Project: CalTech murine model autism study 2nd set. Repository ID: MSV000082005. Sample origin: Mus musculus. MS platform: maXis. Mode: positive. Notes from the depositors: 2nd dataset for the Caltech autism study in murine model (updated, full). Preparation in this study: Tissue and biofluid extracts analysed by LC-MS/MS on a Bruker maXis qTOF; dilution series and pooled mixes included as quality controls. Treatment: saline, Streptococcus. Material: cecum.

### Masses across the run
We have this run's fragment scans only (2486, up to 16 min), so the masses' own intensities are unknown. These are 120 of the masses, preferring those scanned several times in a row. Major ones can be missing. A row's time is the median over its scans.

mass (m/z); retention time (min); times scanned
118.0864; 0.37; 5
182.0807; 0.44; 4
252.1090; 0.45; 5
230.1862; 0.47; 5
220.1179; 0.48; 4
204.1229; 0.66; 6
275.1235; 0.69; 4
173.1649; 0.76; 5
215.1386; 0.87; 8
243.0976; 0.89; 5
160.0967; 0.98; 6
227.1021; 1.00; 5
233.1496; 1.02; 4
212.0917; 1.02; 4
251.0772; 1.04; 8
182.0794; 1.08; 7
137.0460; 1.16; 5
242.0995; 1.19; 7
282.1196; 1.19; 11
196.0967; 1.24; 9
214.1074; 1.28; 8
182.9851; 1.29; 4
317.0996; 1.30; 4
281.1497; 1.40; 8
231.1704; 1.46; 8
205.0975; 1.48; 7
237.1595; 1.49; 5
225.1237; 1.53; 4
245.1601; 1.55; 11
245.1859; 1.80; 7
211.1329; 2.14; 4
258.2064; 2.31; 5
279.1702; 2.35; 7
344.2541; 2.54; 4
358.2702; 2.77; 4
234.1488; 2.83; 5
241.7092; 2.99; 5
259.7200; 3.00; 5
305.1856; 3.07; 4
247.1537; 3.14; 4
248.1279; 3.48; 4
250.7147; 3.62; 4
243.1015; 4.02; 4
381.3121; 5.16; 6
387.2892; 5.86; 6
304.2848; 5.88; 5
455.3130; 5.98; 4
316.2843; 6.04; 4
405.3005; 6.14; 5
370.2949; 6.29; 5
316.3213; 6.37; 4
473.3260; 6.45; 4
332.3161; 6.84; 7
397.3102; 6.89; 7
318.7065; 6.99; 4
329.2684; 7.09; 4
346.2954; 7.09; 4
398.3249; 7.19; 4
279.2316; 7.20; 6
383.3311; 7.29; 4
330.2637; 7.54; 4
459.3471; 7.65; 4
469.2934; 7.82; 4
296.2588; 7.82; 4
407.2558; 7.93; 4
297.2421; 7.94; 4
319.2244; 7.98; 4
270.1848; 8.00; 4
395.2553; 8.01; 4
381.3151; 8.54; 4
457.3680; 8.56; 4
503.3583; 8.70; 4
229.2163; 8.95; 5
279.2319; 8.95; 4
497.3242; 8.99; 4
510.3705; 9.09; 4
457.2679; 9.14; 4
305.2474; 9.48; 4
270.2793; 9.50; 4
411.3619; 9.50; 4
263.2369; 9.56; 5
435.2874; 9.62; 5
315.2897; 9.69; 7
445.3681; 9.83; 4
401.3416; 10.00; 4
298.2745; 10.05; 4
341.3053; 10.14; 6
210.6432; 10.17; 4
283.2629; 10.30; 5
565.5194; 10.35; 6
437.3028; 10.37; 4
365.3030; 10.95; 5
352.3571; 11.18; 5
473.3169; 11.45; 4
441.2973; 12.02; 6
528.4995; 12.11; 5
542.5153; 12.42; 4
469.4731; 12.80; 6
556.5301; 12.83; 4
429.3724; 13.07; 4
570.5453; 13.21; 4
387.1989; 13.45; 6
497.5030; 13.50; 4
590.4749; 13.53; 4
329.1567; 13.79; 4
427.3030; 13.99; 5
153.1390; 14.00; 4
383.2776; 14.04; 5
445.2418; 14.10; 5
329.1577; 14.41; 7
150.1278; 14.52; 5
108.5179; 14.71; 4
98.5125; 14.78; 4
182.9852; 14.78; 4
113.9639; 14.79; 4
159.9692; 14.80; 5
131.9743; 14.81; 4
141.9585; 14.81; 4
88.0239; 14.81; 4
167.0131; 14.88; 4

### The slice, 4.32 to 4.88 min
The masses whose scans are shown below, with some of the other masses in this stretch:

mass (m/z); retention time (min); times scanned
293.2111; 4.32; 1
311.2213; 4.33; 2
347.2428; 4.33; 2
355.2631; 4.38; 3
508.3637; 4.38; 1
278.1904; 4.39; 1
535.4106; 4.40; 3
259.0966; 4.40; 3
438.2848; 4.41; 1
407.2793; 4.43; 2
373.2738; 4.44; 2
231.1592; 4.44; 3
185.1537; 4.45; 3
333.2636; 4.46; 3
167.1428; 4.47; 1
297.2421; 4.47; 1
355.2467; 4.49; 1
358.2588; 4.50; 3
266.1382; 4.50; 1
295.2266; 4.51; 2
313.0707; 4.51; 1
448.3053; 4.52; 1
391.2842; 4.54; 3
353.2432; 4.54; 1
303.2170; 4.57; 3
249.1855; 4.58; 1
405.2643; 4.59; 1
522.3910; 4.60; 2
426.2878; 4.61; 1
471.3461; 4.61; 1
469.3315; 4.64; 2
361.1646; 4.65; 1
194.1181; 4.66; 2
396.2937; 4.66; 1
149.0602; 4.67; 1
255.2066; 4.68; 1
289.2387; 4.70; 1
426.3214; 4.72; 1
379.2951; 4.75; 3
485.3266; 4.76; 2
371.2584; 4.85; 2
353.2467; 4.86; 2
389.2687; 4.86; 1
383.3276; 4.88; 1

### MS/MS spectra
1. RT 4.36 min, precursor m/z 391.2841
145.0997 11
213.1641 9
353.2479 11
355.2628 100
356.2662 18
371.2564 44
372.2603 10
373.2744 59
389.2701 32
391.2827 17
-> The ion is C24H39O4+. Class: Steroids and steroid derivatives.
Annotated peaks:
- 213.1641 = C16H21+
- 355.2628 = C24H35O2+ (2 H2O lost)
- 373.2744 = C24H37O3+ (H2O lost)
- 391.2827 = C24H39O4+ precursor

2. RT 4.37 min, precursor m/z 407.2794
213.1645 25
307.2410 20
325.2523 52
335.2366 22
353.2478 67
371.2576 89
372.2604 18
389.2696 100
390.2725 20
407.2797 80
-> C24H38O5, seen as [M+H]+. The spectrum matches 3-alpha-7-beta-12-keto, CC(CCC(=O)O)C1CCC2C3C(O)CC4CC(O)CCC4(C)C3CC(=O)C12C (MSI level 2). Belongs to Lipids and lipid-like molecules > Steroids and steroid derivatives.
Annotated peaks:
- 213.1645 = C16H21+
- 307.2410 = C23H31+
- 325.2523 = C23H33O+
- 335.2366 = C24H31O+
- 353.2478 = C24H33O2+ (3 H2O lost)
- 371.2576 = C24H35O3+ (2 H2O lost)
- 389.2696 = C24H37O4+ (H2O lost)
- 407.2797 = C24H39O5+ precursor

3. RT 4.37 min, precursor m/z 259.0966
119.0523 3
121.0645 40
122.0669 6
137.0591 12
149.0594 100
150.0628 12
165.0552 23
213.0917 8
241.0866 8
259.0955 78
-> [M+H]+ of C15H14O4: O-Desmethylangolensin, CC(C(=O)c1ccc(O)cc1O)c1ccc(O)cc1. Class: Stilbenes.
Candidates for C15H14O4 [M+H]+, with the chance of each:
- O-Desmethylangolensin, CC(C(=O)c1ccc(O)cc1O)c1ccc(O)cc1, p=96%
- other, p=4%
Annotated peaks:
- 121.0645 = C8H9O+
- 137.0591 = C8H9O2+
- 149.0594 = C9H9O2+
- 165.0552 = C9H9O3+ (C6H6O lost)
- 213.0917 = C14H13O2+ (CH2O2 lost)
- 241.0866 = C15H13O3+ (H2O lost)
- 259.0955 = C15H15O4+ precursor

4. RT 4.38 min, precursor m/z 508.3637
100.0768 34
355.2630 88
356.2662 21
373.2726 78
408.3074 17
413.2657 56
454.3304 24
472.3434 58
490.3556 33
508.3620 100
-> Ion formula probably C29H50NO6+. Class: Steroids and steroid derivatives.
Annotated peaks:
- 100.0768 = C5H10NO+
- 373.2726 = C24H37O3+
- 454.3304 = C29H44NO3+ (3 H2O lost)
- 472.3434 = C29H46NO4+ (2 H2O lost)
- 490.3556 = C29H48NO5+ (H2O lost)
- 508.3620 = C29H50NO6+ precursor

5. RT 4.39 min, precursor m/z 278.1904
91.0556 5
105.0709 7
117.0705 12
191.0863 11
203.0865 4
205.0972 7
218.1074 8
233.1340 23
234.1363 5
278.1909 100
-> The ion is C20H24N+. Class: Dibenzocycloheptenes.
Annotated peaks:
- 91.0556 = C7H7+
- 105.0709 = C8H9+
- 117.0705 = C9H9+
- 191.0863 = C15H11+ (C5H13N lost)
- 233.1340 = C18H17+ (C2H7N lost)
- 278.1909 = C20H24N+ precursor

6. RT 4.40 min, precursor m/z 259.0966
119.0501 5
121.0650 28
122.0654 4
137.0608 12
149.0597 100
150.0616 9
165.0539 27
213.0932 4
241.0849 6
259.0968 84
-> [M+H]+ of C15H14O4: O-Desmethylangolensin, CC(C(=O)c1ccc(O)cc1O)c1ccc(O)cc1. Class: Stilbenes.
Candidates for C15H14O4 [M+H]+, with the chance of each:
- O-Desmethylangolensin, CC(C(=O)c1ccc(O)cc1O)c1ccc(O)cc1, p=97%
- other, p=3%
Annotated peaks:
- 119.0501 = C8H7O+
- 121.0650 = C8H9O+
- 137.0608 = C8H9O2+
- 149.0597 = C9H9O2+
- 165.0539 = C9H9O3+ (C6H6O lost)
- 241.0849 = C15H13O3+ (H2O lost)
- 259.0968 = C15H15O4+ precursor

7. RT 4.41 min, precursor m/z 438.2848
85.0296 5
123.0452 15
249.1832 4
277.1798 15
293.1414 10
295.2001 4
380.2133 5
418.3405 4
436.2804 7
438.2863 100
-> Ion formula probably C24H40NO6+.

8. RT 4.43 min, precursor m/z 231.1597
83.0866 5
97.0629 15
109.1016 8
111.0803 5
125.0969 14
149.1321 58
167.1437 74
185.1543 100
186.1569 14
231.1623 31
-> C12H23O4+; most likely C12H22O4 as [M+H]+. No structure assigned.
Annotated peaks:
- 83.0866 = C6H11+
- 109.1016 = C8H13+
- 111.0803 = C7H11O+
- 125.0969 = C8H13O+
- 149.1321 = C11H17+
- 167.1437 = C11H19O+ (CH2O2 + H2O lost)
- 185.1543 = C11H21O2+ (CH2O2 lost)

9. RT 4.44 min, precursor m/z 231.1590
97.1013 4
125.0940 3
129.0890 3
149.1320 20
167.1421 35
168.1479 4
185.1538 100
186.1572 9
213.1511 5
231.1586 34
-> C12H23O4+; most likely C12H22O4 as [M+H]+. No structure assigned.
Annotated peaks:
- 149.1320 = C11H17+
- 167.1421 = C11H19O+ (CH2O2 + H2O lost)
- 185.1538 = C11H21O2+ (CH2O2 lost)
- 231.1586 = C12H23O4+ precursor

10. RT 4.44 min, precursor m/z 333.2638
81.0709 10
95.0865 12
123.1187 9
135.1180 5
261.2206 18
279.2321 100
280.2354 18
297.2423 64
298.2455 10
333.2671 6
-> C18H37O5+; most likely C18H36O5 as [M+H]+. No structure assigned. Class: Fatty Acyls.
Annotated peaks:
- 81.0709 = C6H9+
- 95.0865 = C7H11+
- 135.1180 = C10H15+
- 261.2206 = C18H29O+
- 279.2321 = C18H31O2+ (3 H2O lost)
- 297.2423 = C18H33O3+ (2 H2O lost)
- 333.2671 = C18H37O5+ precursor

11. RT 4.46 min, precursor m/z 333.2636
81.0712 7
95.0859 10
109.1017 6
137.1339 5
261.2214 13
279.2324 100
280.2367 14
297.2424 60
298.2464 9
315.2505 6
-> C18H37O5+; most likely C18H36O5 as [M+H]+. No structure assigned. Class: Fatty Acyls.
Annotated peaks:
- 81.0712 = C6H9+
- 95.0859 = C7H11+
- 109.1017 = C8H13+
- 137.1339 = C10H17+
- 261.2214 = C18H29O+
- 279.2324 = C18H31O2+ (3 H2O lost)
- 297.2424 = C18H33O3+ (2 H2O lost)

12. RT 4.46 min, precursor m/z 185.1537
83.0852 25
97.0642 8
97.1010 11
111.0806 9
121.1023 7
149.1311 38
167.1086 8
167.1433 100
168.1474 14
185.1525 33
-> The ion is C11H21O2+.
Annotated peaks:
- 83.0852 = C6H11+
- 97.0642 = C6H9O+ (C5H12O lost)
- 97.1010 = C7H13+ (C4H8O2 lost)
- 111.0806 = C7H11O+ (C4H10O lost)
- 121.1023 = C9H13+
- 167.1433 = C11H19O+ (H2O lost)
- 185.1525 = C11H21O2+ precursor

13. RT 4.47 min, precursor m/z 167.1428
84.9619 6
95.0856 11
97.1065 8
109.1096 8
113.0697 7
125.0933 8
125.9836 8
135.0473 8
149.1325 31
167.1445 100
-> C11H19O+; most likely C11H18O as [M+H]+. No structure assigned.

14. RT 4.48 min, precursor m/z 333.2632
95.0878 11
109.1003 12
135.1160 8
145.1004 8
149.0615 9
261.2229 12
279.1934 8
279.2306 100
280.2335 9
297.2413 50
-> C18H37O5+; most likely C18H36O5 as [M+H]+. No structure assigned. Class: Fatty Acyls.
Annotated peaks:
- 109.1003 = C8H13+
- 135.1160 = C10H15+
- 145.1004 = C11H13+
- 261.2229 = C18H29O+
- 279.2306 = C18H31O2+ (3 H2O lost)
- 297.2413 = C18H33O3+ (2 H2O lost)

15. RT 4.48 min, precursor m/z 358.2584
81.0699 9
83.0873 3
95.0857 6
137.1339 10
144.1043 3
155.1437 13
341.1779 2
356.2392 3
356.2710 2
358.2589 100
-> Ion formula probably C19H36NO5+. A better scan would help confirm this.
Annotated peaks:
- 81.0699 = C6H9+
- 95.0857 = C7H11+
- 137.1339 = C10H17+
- 155.1437 = C10H19O+
- 358.2589 = C19H36NO5+ precursor

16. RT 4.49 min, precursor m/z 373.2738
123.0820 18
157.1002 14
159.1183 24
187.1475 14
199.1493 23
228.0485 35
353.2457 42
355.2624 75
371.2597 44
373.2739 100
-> The ion is C24H37O3+.

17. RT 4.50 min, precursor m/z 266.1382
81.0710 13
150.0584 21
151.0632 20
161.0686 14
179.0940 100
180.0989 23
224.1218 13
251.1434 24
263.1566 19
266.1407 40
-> Ion formula probably C14H20NO4+.
Annotated peaks:
- 81.0710 = C6H9+
- 151.0632 = C8H9NO2+•
- 179.0940 = C10H13NO2+•
- 266.1407 = C14H20NO4+ precursor

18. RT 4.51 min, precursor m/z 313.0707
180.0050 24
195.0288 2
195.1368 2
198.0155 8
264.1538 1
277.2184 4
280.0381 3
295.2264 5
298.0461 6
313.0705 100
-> C17H13O6+; most likely C17H12O6 as [M+H]+. No structure assigned.
Candidates for C17H12O6 [M+H]+, with the chance of each:
- Betavulgarin, COc1c2c(cc3occ(-c4ccccc4O)c(=O)c13)OCO2, p=49%
- other, p=51%
Annotated peaks:
- 195.0288 = C9H7O5+
- 198.0155 = C8H6O6+•
- 298.0461 = C16H10O6+•
- 313.0705 = C17H13O6+ precursor

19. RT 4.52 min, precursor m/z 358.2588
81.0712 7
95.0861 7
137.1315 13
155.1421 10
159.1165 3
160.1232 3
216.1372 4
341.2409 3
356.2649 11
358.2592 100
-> Ion formula probably C19H36NO5+. A better scan would help confirm this.
Annotated peaks:
- 81.0712 = C6H9+
- 95.0861 = C7H11+
- 137.1315 = C10H17+
- 155.1421 = C10H19O+
- 159.1165 = C12H15+
- 358.2592 = C19H36NO5+ precursor

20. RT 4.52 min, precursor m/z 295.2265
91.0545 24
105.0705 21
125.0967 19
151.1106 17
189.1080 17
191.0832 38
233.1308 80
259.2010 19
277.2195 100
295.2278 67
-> The ion is C18H31O3+.

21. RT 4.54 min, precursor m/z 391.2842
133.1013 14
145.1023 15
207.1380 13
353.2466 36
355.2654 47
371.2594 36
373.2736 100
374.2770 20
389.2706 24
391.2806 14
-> The ion is C24H39O4+. Class: Steroids and steroid derivatives.
Annotated peaks:
- 133.1013 = C10H13+
- 145.1023 = C11H13+
- 207.1380 = C13H19O2+
- 355.2654 = C24H35O2+ (2 H2O lost)
- 373.2736 = C24H37O3+ (H2O lost)
- 391.2806 = C24H39O4+ precursor

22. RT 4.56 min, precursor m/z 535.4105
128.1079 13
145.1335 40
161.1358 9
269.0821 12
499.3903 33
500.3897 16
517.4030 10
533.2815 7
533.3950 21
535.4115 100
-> C31H55N2O5+; most likely C31H54N2O5 as [M+H]+. No structure assigned. Class: Steroids and steroid derivatives.
Candidates for C31H54N2O5 [M+H]+, with the chance of each:
- CC(=O)NCCCCCNC(=O)CCC(C)C1CCC2C3C(O)C(O)C4CC(O)CCC4(C)C3CCC12C (in silico), p=20%
- other, p=80%
Annotated peaks:
- 128.1079 = C7H14NO+
- 145.1335 = C7H17N2O+
- 499.3903 = C31H51N2O3+ (2 H2O lost)
- 517.4030 = C31H53N2O4+ (H2O lost)
- 535.4115 = C31H55N2O5+ precursor

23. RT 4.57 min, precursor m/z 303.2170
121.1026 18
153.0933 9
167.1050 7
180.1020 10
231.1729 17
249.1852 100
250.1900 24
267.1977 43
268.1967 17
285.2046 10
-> C16H31O5+; most likely C16H30O5 as [M+H]+. No structure assigned.
Annotated peaks:
- 121.1026 = C9H13+
- 249.1852 = C16H25O2+ (3 H2O lost)
- 267.1977 = C16H27O3+ (2 H2O lost)
- 285.2046 = C16H29O4+ (H2O lost)

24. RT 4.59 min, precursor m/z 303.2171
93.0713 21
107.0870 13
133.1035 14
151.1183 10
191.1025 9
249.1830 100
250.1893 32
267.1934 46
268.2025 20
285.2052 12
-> The ion is C16H31O5+. A better scan would help confirm this.

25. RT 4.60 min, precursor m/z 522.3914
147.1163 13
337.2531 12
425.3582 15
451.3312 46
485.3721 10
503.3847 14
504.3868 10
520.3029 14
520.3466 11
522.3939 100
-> Ion formula probably C29H52N3O5+.

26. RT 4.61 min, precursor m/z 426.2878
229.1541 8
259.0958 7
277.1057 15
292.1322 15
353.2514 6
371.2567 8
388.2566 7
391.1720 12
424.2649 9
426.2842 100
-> No confident formula. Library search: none.

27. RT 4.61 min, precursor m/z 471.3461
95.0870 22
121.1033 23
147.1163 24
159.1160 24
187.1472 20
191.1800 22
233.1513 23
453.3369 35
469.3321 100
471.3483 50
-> The ion is C30H47O4+.
Annotated peaks:
- 95.0870 = C7H11+
- 147.1163 = C11H15+
- 159.1160 = C12H15+
- 187.1472 = C14H19+
- 191.1800 = C14H23+
- 453.3369 = C30H45O3+ (H2O lost)
- 471.3483 = C30H47O4+ precursor

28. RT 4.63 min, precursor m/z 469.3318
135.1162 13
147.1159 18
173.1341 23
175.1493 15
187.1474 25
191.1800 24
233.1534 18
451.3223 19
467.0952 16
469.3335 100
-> The ion is C30H45O4+.
Candidates for C30H46O5 [M+H-H2O]+, with the chance of each:
- Quillaic acid, CC1(C)CCC2(C(=O)O)C(O)CC3(C)C(=CCC4C5(C)CCC(O)C(C)(C=O)C5CCC43C)C2C1, p=16%
- other, p=84%
Annotated peaks:
- 135.1162 = C10H15+
- 147.1159 = C11H15+
- 173.1341 = C13H17+
- 175.1493 = C13H19+
- 187.1474 = C14H19+
- 191.1800 = C14H23+
- 233.1534 = C15H21O2+
- 451.3223 = C30H43O3+ (H2O lost)
- 469.3335 = C30H45O4+ precursor

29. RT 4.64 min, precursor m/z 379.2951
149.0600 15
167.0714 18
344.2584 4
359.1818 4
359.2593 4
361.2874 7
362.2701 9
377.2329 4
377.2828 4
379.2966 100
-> Ion formula probably C22H39N2O3+.
Annotated peaks:
- 149.0600 = C9H9O2+
- 167.0714 = C9H11O3+
- 344.2584 = C22H34NO2+ (H2O + NH3 lost)
- 361.2874 = C22H37N2O2+ (H2O lost)
- 362.2701 = C22H36NO3+ (NH3 lost)
- 379.2966 = C22H39N2O3+ precursor

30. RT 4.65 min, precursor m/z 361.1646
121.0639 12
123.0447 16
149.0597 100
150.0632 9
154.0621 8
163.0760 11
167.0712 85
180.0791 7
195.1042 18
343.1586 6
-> C20H25O6+; most likely C20H24O6 as [M+H]+. No structure assigned.
Annotated peaks:
- 121.0639 = C8H9O+
- 123.0447 = C7H7O2+
- 149.0597 = C9H9O2+
- 163.0760 = C10H11O2+
- 167.0712 = C9H11O3+

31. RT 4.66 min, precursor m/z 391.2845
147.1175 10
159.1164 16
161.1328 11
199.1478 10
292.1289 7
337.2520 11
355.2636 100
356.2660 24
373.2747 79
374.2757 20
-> The ion is C24H39O4+. Class: Steroids and steroid derivatives.
Annotated peaks:
- 147.1175 = C11H15+
- 159.1164 = C12H15+
- 161.1328 = C12H17+
- 199.1478 = C15H19+
- 337.2520 = C24H33O+ (3 H2O lost)
- 355.2636 = C24H35O2+ (2 H2O lost)
- 373.2747 = C24H37O3+ (H2O lost)

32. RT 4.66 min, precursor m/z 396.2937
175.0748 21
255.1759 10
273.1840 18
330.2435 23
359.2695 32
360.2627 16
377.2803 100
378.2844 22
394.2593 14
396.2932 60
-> Candidate ion formulas, none certain: C19H42NO7+, score 0.52. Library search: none.

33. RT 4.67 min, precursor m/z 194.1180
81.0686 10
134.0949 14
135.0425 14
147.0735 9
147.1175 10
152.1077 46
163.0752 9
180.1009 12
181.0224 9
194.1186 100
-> C11H16NO2+; most likely C11H15NO2 as [M+H]+. No structure assigned.

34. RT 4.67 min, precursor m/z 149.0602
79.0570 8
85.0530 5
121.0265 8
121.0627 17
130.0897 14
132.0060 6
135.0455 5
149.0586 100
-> Ion formula probably C9H9O2+.

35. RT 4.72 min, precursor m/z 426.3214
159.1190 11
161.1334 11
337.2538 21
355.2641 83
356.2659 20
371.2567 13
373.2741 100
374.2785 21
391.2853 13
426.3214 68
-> [M+NH4]+ of C24H40O5. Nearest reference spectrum cholic acid, CC(CCC(=O)O)C1CCC2C3C(O)CC4CC(O)CCC4(C)C3CC(O)C12C; the fit is partial, so an isomer is as likely. Belongs to Lipids and lipid-like molecules / Steroids and steroid derivatives.
Annotated peaks:
- 161.1334 = C12H17+
- 337.2538 = C24H33O+
- 355.2641 = C24H35O2+
- 373.2741 = C24H37O3+ (2 H2O + NH3 lost)
- 391.2853 = C24H39O4+ (H2O + NH3 lost)
- 426.3214 = C24H44NO5+ precursor

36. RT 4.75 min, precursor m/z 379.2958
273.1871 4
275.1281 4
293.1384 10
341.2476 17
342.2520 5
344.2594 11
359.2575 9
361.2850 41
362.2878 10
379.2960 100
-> C22H39N2O3+; most likely C22H38N2O3 as [M+H]+. No structure assigned.

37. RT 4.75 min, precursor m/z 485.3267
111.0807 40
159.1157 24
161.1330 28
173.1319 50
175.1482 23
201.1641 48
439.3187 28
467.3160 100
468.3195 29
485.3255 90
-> C30H45O5+; most likely C30H44O5 as [M+H]+. No structure assigned. Class: Prenol lipids.
Annotated peaks:
- 111.0807 = C7H11O+
- 161.1330 = C12H17+
- 173.1319 = C13H17+
- 175.1482 = C13H19+
- 201.1641 = C15H21+
- 439.3187 = C29H43O3+ (CH2O2 lost)
- 467.3160 = C30H43O4+ (H2O lost)
- 485.3255 = C30H45O5+ precursor

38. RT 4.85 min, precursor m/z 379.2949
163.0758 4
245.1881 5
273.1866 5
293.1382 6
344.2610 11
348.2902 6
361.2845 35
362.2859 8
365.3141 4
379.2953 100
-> Ion formula probably C22H39N2O3+.
Annotated peaks:
- 163.0758 = C10H11O2+
- 245.1881 = C12H25N2O3+
- 344.2610 = C22H34NO2+ (H2O + NH3 lost)
- 361.2845 = C22H37N2O2+ (H2O lost)
- 379.2953 = C22H39N2O3+ precursor

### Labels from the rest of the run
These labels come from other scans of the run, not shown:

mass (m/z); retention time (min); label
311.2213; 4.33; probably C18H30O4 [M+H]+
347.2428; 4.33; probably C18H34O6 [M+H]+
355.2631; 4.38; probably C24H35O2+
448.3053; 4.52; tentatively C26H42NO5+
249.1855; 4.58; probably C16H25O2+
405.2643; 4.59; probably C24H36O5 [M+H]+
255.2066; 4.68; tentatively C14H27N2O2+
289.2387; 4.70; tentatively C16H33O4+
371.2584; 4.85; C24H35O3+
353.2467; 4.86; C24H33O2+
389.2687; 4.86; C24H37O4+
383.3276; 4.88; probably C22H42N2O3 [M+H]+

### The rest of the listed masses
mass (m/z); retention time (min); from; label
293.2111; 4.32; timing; probably [M+H-H2O]+ of the molecule that gives 311.2213 (C18H30O4)
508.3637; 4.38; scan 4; tentatively C29H50NO6+
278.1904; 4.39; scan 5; C20H24N+
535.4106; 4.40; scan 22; probably C31H54N2O5 [M+H]+
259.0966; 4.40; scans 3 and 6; O-Desmethylangolensin, C15H14O4 [M+H]+
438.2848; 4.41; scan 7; tentatively C24H40NO6+
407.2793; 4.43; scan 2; putatively 3-alpha-7-beta-12-keto, C24H38O5 [M+H]+
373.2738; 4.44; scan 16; probably C24H37O3+
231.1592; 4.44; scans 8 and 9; probably C12H22O4 [M+H]+
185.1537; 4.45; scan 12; C11H21O2+
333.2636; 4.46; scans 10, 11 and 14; probably C18H36O5 [M+H]+
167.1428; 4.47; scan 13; probably C11H18O [M+H]+
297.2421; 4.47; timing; probably [M+H-2H2O]+ of the molecule that gives 333.2636 (C18H36O5)
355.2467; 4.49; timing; probably [M+Na]+ of the molecule that gives 333.2636 (C18H36O5)
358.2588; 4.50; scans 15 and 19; tentatively C19H36NO5+
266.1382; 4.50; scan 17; tentatively C14H20NO4+
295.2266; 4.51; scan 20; probably C18H31O3+
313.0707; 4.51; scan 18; probably C17H12O6 [M+H]+
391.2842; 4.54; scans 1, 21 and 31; C24H39O4+
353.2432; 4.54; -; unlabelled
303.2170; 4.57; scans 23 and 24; probably C16H30O5 [M+H]+
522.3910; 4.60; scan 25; tentatively C29H52N3O5+
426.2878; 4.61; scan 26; unlabelled
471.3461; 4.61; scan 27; C30H47O4+
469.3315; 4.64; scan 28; C30H45O4+
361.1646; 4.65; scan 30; probably C20H24O6 [M+H]+
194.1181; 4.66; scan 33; probably C11H15NO2 [M+H]+
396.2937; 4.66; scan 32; unlabelled
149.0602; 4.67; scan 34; tentatively C9H9O2+
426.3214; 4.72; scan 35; tentatively cholic acid or an isomer, C24H40O5 [M+NH4]+
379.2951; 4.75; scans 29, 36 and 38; probably C22H38N2O3 [M+H]+
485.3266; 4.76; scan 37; probably C30H44O5 [M+H]+

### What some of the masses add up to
- At 4.33 min, 2 masses probably come from one molecule, C18H30O4: 311.2213 [M+H]+ and 293.2111 [M+H-H2O]+.
- At 4.46 min, 3 masses probably come from one molecule, C18H36O5: 333.2636 [M+H]+, 355.2467 [M+Na]+ and 297.2421 [M+H-2H2O]+.